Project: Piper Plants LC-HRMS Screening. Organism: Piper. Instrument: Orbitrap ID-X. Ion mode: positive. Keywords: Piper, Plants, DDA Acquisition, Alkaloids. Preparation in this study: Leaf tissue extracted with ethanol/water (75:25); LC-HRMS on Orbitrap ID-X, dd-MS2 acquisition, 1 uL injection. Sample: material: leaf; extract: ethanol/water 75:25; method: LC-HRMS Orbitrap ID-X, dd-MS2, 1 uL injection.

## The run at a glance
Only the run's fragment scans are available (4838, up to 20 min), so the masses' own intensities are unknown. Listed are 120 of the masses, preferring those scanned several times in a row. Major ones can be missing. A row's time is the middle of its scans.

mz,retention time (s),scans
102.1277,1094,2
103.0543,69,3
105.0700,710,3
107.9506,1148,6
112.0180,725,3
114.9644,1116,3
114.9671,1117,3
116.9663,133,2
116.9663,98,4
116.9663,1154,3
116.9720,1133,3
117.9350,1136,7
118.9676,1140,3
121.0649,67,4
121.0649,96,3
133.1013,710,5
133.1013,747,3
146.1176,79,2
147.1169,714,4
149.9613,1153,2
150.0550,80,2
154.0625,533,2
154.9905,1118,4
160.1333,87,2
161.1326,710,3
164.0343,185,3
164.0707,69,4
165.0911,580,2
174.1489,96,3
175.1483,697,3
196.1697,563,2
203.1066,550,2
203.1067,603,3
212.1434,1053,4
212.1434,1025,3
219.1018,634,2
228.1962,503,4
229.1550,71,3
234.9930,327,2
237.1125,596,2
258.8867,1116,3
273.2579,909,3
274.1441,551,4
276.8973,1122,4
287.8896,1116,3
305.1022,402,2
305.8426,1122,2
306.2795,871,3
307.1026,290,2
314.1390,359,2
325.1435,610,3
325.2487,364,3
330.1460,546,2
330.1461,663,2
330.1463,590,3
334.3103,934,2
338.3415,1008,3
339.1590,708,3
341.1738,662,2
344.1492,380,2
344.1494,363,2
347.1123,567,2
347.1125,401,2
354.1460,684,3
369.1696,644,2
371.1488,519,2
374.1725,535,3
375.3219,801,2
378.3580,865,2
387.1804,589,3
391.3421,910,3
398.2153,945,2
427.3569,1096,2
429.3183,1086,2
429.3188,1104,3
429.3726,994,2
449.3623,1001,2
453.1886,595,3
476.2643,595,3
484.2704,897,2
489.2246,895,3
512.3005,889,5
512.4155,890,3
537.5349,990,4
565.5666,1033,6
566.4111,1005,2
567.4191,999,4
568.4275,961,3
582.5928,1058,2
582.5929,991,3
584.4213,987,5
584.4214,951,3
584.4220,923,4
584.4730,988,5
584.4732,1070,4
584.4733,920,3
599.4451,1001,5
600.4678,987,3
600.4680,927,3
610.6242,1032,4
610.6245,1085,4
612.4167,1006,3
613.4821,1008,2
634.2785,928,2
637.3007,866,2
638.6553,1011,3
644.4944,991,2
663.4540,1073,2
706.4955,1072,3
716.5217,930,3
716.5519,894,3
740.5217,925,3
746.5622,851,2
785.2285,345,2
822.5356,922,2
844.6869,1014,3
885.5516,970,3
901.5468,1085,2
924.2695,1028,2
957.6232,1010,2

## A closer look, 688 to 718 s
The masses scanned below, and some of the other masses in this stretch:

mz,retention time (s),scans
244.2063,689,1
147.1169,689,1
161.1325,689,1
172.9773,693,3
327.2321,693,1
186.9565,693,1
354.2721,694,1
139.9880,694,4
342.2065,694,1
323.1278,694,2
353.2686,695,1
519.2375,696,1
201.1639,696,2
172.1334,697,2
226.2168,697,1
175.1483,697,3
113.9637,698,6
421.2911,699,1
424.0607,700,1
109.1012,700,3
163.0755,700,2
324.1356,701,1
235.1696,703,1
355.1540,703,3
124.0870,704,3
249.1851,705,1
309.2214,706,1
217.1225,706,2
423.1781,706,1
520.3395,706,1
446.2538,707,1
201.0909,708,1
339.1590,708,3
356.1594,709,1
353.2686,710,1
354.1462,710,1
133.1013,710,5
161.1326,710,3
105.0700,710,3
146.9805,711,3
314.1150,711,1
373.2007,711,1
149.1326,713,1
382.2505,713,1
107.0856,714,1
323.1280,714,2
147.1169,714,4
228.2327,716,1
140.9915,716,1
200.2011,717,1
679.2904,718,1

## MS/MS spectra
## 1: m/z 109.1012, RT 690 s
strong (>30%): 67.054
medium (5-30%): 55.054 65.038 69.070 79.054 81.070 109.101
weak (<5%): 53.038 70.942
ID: Ion formula C8H13+; adduct and structure open. Estimated probability 1.00.
Peaks: 53.038 C4H5+ (C4H8 lost); 55.054 C4H7+ (C4H6 lost); 65.038 C5H5+ (C3H8 lost); 67.054 C5H7+ (C3H6 lost); 69.070 C5H9+ (C3H4 lost); 79.054 C6H7+ (C2H6 lost); 81.070 C6H9+ (C2H4 lost); 109.101 C8H13+ precursor

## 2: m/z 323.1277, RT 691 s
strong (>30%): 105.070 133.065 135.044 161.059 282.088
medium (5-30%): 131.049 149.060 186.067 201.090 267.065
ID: Ion formula C20H19O4+; adduct and structure open. Estimated probability 1.00.
Peaks: 105.070 C8H9+; 131.049 C9H7O+; 133.065 C9H9O+; 135.044 C8H7O2+; 149.060 C9H9O2+; 161.059 C10H9O2+; 186.067 C12H10O2+•; 201.090 C13H13O2+; 267.065 C16H11O4+ (C4H8 lost); 282.088 C17H14O4+•

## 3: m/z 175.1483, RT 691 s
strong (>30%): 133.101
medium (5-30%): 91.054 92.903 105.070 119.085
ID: Ion formula C13H19+; adduct and structure open. Estimated probability 0.99.
Peaks: 91.054 C7H7+ (C6H12 lost); 105.070 C8H9+ (C5H10 lost); 119.085 C9H11+ (C4H8 lost); 133.101 C10H13+ (C3H6 lost)

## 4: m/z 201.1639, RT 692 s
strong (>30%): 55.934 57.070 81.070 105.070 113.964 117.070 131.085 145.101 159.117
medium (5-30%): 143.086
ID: Ion formula C15H21+; adduct and structure open. Estimated probability 1.00.
Peaks: 57.070 C4H9+; 81.070 C6H9+; 105.070 C8H9+ (C7H12 lost); 117.070 C9H9+ (C6H12 lost); 131.085 C10H11+ (C5H10 lost); 143.086 C11H11+ (C4H10 lost); 145.101 C11H13+ (C4H8 lost); 159.117 C12H15+ (C3H6 lost)

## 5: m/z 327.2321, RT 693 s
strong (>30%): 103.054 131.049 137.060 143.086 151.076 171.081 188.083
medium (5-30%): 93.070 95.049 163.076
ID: Tentative composition C22H31O2+. Estimated probability 0.69.
Peaks: 93.070 C7H9+; 95.049 C6H7O+; 103.054 C8H7+; 131.049 C9H7O+; 137.060 C8H9O2+; 143.086 C11H11+; 151.076 C9H11O2+; 163.076 C10H11O2+; 171.081 C12H11O+; 188.083 C12H12O2+•

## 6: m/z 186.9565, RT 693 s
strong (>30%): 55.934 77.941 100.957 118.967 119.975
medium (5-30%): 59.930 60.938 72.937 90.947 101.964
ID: Likely inorganic or metal-containing ion. Estimated probability 0.80.

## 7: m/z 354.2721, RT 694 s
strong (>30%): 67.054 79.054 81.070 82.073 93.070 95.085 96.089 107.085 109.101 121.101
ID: Tentatively the lipid MG 18:3 (C21H36O4, [M+H]+). What was isolated is the M+1 isotope of that ion. Estimated probability 0.52.

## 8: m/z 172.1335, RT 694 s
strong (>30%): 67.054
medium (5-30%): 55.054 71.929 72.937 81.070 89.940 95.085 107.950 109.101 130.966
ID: Ion formula C9H18NO2+; adduct and structure open. Possibly formed in the source. Estimated probability 0.99.
Peaks: 55.054 C4H7+; 67.054 C5H7+; 81.070 C6H9+ (C3H9NO2 lost); 95.085 C7H11+ (C2H7NO2 lost); 109.101 C8H13+ (CH5NO2 lost)

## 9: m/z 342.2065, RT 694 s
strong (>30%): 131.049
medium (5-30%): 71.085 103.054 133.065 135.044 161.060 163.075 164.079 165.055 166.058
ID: Ion formula C21H28NO3+; adduct and structure open. Estimated probability 1.00. Class: Benzodioxoles.
Peaks: 71.085 C5H11+; 103.054 C8H7+; 131.049 C9H7O+; 133.065 C9H9O+; 135.044 C8H7O2+; 161.060 C10H9O2+; 163.075 C10H11O2+; 165.055 C9H9O3+

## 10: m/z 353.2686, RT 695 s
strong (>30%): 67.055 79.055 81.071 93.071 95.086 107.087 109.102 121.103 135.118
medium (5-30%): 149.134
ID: Tentative composition C21H37O4+. Another ion of the same compound would help confirm this.

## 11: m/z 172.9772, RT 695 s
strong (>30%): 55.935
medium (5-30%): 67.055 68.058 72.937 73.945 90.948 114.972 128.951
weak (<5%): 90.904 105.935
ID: Likely inorganic or metal-containing ion. Estimated probability 0.80.

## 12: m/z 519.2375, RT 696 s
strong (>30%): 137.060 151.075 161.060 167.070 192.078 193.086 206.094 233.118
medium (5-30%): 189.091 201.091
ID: Tentative composition C31H35O7+. Estimated probability 0.70.
Peaks: 137.060 C8H9O2+; 151.075 C9H11O2+; 161.060 C10H9O2+; 167.070 C9H11O3+; 189.091 C12H13O2+; 192.078 C11H12O3+•; 193.086 C11H13O3+; 201.091 C13H13O2+; 206.094 C12H14O3+•; 233.118 C14H17O3+

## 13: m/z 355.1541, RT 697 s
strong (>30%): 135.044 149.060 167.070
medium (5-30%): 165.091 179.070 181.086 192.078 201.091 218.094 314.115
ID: Ion formula C21H23O5+; adduct and structure open. Estimated probability 1.00.
Peaks: 135.044 C8H7O2+; 149.060 C9H9O2+; 165.091 C10H13O2+; 167.070 C9H11O3+; 179.070 C10H11O3+; 181.086 C10H13O3+; 192.078 C11H12O3+•; 201.091 C13H13O2+; 218.094 C13H14O3+•; 314.115 C18H18O5+•

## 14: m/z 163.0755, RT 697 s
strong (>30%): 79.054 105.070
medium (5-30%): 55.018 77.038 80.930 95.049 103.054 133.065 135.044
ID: Ion formula C10H11O2+; adduct and structure open. Possibly formed in the source. Estimated probability 1.00.
Peaks: 55.018 C3H3O+; 77.038 C6H5+ (C4H6O2 lost); 79.054 C6H7+ (C4H4O2 lost); 95.049 C6H7O+ (C4H4O lost); 103.054 C8H7+ (C2H4O2 lost); 105.070 C8H9+ (C2H2O2 lost); 133.065 C9H9O+ (CH2O lost); 135.044 C8H7O2+ (C2H4 lost)

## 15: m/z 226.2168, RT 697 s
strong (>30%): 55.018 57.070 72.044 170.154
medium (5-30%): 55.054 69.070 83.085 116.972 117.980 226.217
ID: Tentatively the lipid FA 10:1 amide of isobutylamine (C14H27NO, [M+H]+). Estimated probability 0.50.
Peaks: 55.018 C3H3O+; 55.054 C4H7+; 57.070 C4H9+; 69.070 C5H9+; 72.044 C3H6NO+; 83.085 C6H11+; 170.154 C10H20NO+ (C4H8 lost); 226.217 C14H28NO+ precursor

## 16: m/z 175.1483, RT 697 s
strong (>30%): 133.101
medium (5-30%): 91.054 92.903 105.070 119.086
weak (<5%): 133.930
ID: Ion formula C13H19+; adduct and structure open. Estimated probability 0.99.
Peaks: 91.054 C7H7+ (C6H12 lost); 105.070 C8H9+ (C5H10 lost); 119.086 C9H11+ (C4H8 lost); 133.101 C10H13+ (C3H6 lost)

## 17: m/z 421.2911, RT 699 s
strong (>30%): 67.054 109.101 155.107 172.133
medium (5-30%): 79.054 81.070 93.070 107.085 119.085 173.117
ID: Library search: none. Candidate ion formulas, none certain: C20H41N2O7+, score 0.57. Under C20H41N2O7+: peaks explained: 173.117 C9H17O3+, 172.133 C9H18NO2+, 155.107 C9H15O2+, 119.085 C9H11+, 109.101 C8H13+, 107.085 C8H11+, 93.070 C7H9+, 81.070 C6H9+, 79.054 C6H7+, 67.054 C5H7+.

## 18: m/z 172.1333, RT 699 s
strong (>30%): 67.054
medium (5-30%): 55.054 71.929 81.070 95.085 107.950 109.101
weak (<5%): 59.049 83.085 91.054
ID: Ion formula C9H18NO2+; adduct and structure open. Estimated probability 0.99.
Peaks: 55.054 C4H7+; 67.054 C5H7+; 81.070 C6H9+ (C3H9NO2 lost); 95.085 C7H11+ (C2H7NO2 lost); 109.101 C8H13+ (CH5NO2 lost)

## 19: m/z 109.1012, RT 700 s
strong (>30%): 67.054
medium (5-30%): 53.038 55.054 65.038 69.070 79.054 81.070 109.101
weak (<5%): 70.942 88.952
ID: Ion formula C8H13+; adduct and structure open. Estimated probability 1.00.
Peaks: 53.038 C4H5+ (C4H8 lost); 55.054 C4H7+ (C4H6 lost); 65.038 C5H5+ (C3H8 lost); 67.054 C5H7+ (C3H6 lost); 69.070 C5H9+ (C3H4 lost); 79.054 C6H7+ (C2H6 lost); 81.070 C6H9+ (C2H4 lost); 109.101 C8H13+ precursor

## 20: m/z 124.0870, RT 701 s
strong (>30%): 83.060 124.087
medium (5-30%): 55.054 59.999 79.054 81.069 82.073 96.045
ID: Ion formula C6H10N3+; adduct and structure open. Estimated probability 0.97.
Peaks: 55.054 C4H7+ (C2H3N3 lost); 83.060 C4H7N2+ (C2H3N lost); 124.087 C6H10N3+ precursor

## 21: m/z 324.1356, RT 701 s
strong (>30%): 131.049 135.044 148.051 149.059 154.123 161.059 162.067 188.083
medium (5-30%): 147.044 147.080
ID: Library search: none. Candidate ion formulas, none certain: C18H18N3O3+, score 0.09. By mass alone: 154.123 C9H16NO+.

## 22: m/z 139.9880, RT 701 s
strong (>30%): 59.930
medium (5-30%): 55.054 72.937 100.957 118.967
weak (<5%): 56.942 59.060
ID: Likely inorganic or metal-containing ion. Estimated probability 0.80.

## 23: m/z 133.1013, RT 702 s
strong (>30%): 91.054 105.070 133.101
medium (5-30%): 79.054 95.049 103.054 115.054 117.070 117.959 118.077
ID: Ion formula C10H13+; adduct and structure open. Estimated probability 1.00. Class: Benzene and substituted derivatives.
Peaks: 79.054 C6H7+ (C4H6 lost); 91.054 C7H7+ (C3H6 lost); 103.054 C8H7+ (C2H6 lost); 105.070 C8H9+ (C2H4 lost); 117.070 C9H9+ (CH4 lost); 118.077 C9H10+•; 133.101 C10H13+ precursor

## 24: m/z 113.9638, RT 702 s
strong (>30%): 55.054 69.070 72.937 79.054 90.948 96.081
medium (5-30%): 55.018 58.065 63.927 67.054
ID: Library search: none. No formula scored well.

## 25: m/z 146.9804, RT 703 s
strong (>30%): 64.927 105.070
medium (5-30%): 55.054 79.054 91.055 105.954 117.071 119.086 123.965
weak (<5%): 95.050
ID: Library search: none. No formula scored well.

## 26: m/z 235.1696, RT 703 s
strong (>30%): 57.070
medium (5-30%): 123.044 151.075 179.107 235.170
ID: Ion formula C15H23O2+; adduct and structure open. Estimated probability 1.00.
Peaks: 57.070 C4H9+; 123.044 C7H7O2+; 151.075 C9H11O2+ (C6H12 lost); 179.107 C11H15O2+ (C4H8 lost); 235.170 C15H23O2+ precursor

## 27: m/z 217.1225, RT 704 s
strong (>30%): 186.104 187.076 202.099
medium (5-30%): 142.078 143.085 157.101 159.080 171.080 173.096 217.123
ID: Ion formula C14H17O2+; adduct and structure open. Possibly formed in the source. Estimated probability 1.00.
Peaks: 142.078 C11H10+•; 143.085 C11H11+ (C3H6O2 lost); 157.101 C12H13+ (C2H4O2 lost); 159.080 C11H11O+ (C3H6O lost); 171.080 C12H11O+ (C2H6O lost); 173.096 C12H13O+ (C2H4O lost); 186.104 C13H14O+•; 187.076 C12H11O2+ (C2H6 lost); 202.099 C13H14O2+•; 217.123 C14H17O2+ precursor

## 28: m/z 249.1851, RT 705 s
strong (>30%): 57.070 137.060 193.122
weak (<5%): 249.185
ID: Ion formula C16H25O2+; adduct and structure open. Estimated probability 1.00.
Peaks: 57.070 C4H9+; 137.060 C8H9O2+; 193.122 C12H17O2+ (C4H8 lost); 249.185 C16H25O2+ precursor

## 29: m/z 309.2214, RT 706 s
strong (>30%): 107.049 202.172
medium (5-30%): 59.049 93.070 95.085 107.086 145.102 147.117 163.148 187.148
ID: Tentative composition C22H29O+. Estimated probability 0.74.
Peaks: 59.049 C3H7O+; 93.070 C7H9+; 95.085 C7H11+; 107.049 C7H7O+; 107.086 C8H11+; 145.102 C11H13+; 147.117 C11H15+; 163.148 C12H19+; 187.148 C14H19+; 202.172 C15H22+•

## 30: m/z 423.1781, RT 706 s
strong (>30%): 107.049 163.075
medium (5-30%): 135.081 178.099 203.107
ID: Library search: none. Candidate ion formulas, none certain: C18H32O9P+, score 0.65; C23H28NaO6+, score 0.13. The first would be C18H31O9P as [M+H]+. Under C18H32O9P+: fragments: 203.107 C13H15O2+, 163.075 C10H11O2+, 135.081 C9H11O+, 107.049 C7H7O+.

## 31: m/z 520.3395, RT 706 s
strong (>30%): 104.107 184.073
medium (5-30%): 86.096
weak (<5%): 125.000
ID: Lipid: LPC 18:2 (C26H50NO7P, [M+H]+). Double-bond position and branching are not determined.
Peaks: 86.096 C5H12N+; 104.107 C5H14NO+; 125.000 C2H6O4P+; 184.073 C5H15NO4P+

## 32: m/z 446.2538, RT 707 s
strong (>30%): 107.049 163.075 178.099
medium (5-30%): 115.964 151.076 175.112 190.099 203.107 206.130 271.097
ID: Tentative composition C25H36NO6+. Another ion of the same compound would help confirm this. Estimated probability 0.65.
Peaks: 107.049 C7H7O+; 151.076 C9H11O2+; 163.075 C10H11O2+; 175.112 C12H15O+; 178.099 C11H14O2+•; 190.099 C12H14O2+•; 203.107 C13H15O2+; 271.097 C16H15O4+

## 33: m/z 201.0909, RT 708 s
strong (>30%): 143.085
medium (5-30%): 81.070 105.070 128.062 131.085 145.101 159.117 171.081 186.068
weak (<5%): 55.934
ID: Tentative composition C13H13O2+. Estimated probability 0.81.
Peaks: 81.070 C6H9+; 105.070 C8H9+ (C5H4O2 lost); 128.062 C10H8+•; 131.085 C10H11+ (C3H2O2 lost); 143.085 C11H11+ (C2H2O2 lost); 145.101 C11H13+ (C2O2 lost); 171.081 C12H11O+ (CH2O lost); 186.068 C12H10O2+•

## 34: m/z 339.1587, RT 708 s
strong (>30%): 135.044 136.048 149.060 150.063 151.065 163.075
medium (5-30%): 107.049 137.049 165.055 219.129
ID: Likely formula C21H22O4 ([M+H]+, ion C21H23O4+). Estimated probability 0.78.
Peaks: 107.049 C7H7O+; 135.044 C8H7O2+; 149.060 C9H9O2+; 163.075 C10H11O2+; 165.055 C9H9O3+

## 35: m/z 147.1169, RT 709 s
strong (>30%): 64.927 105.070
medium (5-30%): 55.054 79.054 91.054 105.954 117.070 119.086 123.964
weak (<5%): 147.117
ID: Ion formula C11H15+; adduct and structure open.

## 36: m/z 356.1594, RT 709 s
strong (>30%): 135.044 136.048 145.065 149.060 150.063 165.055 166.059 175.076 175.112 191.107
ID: Reads as calcium adduct ion (CaC12H30NO8+). Estimated probability 0.53.

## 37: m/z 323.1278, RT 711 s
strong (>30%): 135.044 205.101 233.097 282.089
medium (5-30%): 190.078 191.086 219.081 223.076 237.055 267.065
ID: Ion formula C20H19O4+; adduct and structure open. Estimated probability 1.00.
Peaks: 135.044 C8H7O2+; 190.078 C15H10+•; 191.086 C15H11+; 205.101 C16H13+; 223.076 C15H11O2+; 233.097 C17H13O+ (C3H6O3 lost); 237.055 C15H9O3+ (C5H10O lost); 267.065 C16H11O4+ (C4H8 lost)
Structure candidates for C20H20O5 [M+H-H2O]+, most likely first: Burchellin, C=CCC12C=C(OC)C(=O)C=C1OC(c1ccc3c(c1)OCO3)C2C: 4%; C=CCC12C(=O)C=C(OC)C(=O)C1C(c1ccc3c(c1)OCO3)C2C: 4%; C=CCC1(OC)C=C2C(=CC1=O)OC(c1ccc3c(c1)OCO3)C2C: 4%; piperkadsin C, C=CCC1=CC2=C(OC)C(C1=O)C2(C)C(O)c1ccc2c(c1)OCO2: 4%; Denudadione C, C=CCC12C=C(OC)C(=O)C(C1=O)C(c1ccc3c(c1)OCO3)C2C: 3%; other: 81%

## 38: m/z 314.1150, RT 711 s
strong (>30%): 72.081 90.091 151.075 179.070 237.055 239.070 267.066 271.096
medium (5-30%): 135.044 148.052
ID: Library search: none. Candidate ion formulas, none certain: C14H21NO5P+, score 0.71. The first would be C14H20NO5P as [M+H]+. Under C14H21NO5P+: assigned ions: 151.075 C9H11O2+, 135.044 C8H7O2+, 90.091 C4H12NO+, 72.081 C4H10N+.

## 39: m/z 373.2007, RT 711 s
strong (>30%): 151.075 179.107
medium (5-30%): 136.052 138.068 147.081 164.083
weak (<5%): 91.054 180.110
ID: Level 3: related to the [M+H]+ ion of a known compound, COc1ccc(CC(C)Oc2ccc(C=CC=O)cc2OC)cc1OC, with +CH4 (+16.0313 Da). So [M+H]+ of C22H28O5. Treat the relationship as a lead only.
Peaks: 91.054 C7H7+; 147.081 C10H11O+; 151.075 C9H11O2+; 164.083 C10H12O2+•; 179.107 C11H15O2+

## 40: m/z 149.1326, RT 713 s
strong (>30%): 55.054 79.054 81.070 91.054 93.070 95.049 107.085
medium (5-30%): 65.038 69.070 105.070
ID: Ion formula C11H17+; adduct and structure open. Estimated probability 1.00.
Peaks: 55.054 C4H7+ (C7H10 lost); 65.038 C5H5+ (C6H12 lost); 69.070 C5H9+ (C6H8 lost); 79.054 C6H7+ (C5H10 lost); 81.070 C6H9+ (C5H8 lost); 91.054 C7H7+ (C4H10 lost); 93.070 C7H9+ (C4H8 lost); 105.070 C8H9+ (C3H8 lost); 107.085 C8H11+ (C3H6 lost)

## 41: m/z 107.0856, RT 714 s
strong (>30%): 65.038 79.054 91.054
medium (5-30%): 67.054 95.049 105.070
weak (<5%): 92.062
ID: Ion formula C8H11+; adduct and structure open. Estimated probability 1.00.
Peaks: 65.038 C5H5+ (C3H6 lost); 67.054 C5H7+ (C3H4 lost); 79.054 C6H7+ (C2H4 lost); 91.054 C7H7+ (CH4 lost)

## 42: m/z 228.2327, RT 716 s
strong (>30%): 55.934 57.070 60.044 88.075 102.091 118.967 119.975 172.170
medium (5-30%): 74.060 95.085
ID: Likely formula C14H29NO ([M+H]+, ion C14H30NO+). Estimated probability 0.97.
Peaks: 57.070 C4H9+; 60.044 C2H6NO+; 74.060 C3H8NO+; 88.075 C4H10NO+; 95.085 C7H11+; 102.091 C5H12NO+; 172.170 C10H22NO+ (C4H8 lost)
Structure candidates for C14H29NO [M+H]+, most likely first: Tetradecanamide, CCCCCCCCCCCCCC(N)=O: 8%; n-isobutyl decanamide, CCCCCCCCCC(=O)NCC(C)C: 6%; other: 86%

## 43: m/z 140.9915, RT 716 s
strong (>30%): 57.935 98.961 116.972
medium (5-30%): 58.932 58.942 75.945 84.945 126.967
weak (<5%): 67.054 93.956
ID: Likely inorganic or metal-containing ion. Estimated probability 0.80.

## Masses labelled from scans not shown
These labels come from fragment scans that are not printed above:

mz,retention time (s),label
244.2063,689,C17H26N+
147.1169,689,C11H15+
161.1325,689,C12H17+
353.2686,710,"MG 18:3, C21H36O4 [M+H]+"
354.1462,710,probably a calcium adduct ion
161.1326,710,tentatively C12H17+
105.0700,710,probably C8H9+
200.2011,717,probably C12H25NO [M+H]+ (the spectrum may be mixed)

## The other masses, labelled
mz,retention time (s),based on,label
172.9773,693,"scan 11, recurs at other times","probably an inorganic or metal-containing ion (perhaps background, or a peak's tail)"
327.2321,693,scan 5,tentatively C22H31O2+
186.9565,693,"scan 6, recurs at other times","probably an inorganic or metal-containing ion (perhaps background, or a peak's tail)"
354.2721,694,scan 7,perhaps an isotope peak of C21H37O4+
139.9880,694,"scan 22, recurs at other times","probably an inorganic or metal-containing ion (perhaps background, or a peak's tail)"
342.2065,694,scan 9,C21H28NO3+
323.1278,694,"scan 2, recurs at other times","C20H19O4+ (perhaps background, or a peak's tail)"
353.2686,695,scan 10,tentatively C21H37O4+
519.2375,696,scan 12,tentatively C31H35O7+
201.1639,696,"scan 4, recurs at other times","C15H21+ (perhaps background, or a peak's tail)"
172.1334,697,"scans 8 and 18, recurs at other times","C9H18NO2+ (perhaps background, or a peak's tail)"
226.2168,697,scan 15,"tentatively FA 10:1 amide of isobutylamine, C14H27NO [M+H]+"
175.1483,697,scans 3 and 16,C13H19+
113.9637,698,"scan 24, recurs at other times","not assigned (perhaps background, or a peak's tail)"
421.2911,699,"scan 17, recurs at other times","not assigned (perhaps background, or a peak's tail)"
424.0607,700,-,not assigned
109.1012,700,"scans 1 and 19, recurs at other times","C8H13+ (perhaps background, or a peak's tail)"
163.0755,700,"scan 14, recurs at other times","C10H11O2+ (perhaps background, or a peak's tail)"
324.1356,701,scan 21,not assigned
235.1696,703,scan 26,C15H23O2+
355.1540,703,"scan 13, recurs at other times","C21H23O5+ (perhaps background, or a peak's tail)"
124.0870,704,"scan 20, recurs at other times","C6H10N3+ (perhaps background, or a peak's tail)"
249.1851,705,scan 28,C16H25O2+
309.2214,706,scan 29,tentatively C22H29O+
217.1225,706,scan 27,C14H17O2+
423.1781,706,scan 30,not assigned
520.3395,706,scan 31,"LPC 18:2, C26H50NO7P [M+H]+"
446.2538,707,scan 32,tentatively C25H36NO6+
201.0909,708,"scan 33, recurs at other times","tentatively C13H13O2+ (perhaps background, or a peak's tail)"
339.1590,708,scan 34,probably C21H22O4 [M+H]+
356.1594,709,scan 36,probably a calcium adduct ion
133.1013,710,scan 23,C10H13+
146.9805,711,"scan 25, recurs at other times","not assigned (perhaps background, or a peak's tail)"
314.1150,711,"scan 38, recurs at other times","not assigned (perhaps background, or a peak's tail)"
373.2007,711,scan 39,probably C22H28O5 [M+H]+
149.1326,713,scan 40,C11H17+
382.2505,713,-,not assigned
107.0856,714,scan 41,C8H11+
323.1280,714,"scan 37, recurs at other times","C20H19O4+ (perhaps background, or a peak's tail)"
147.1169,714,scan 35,probably C11H15+
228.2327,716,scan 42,probably C14H29NO [M+H]+
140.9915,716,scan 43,probably an inorganic or metal-containing ion
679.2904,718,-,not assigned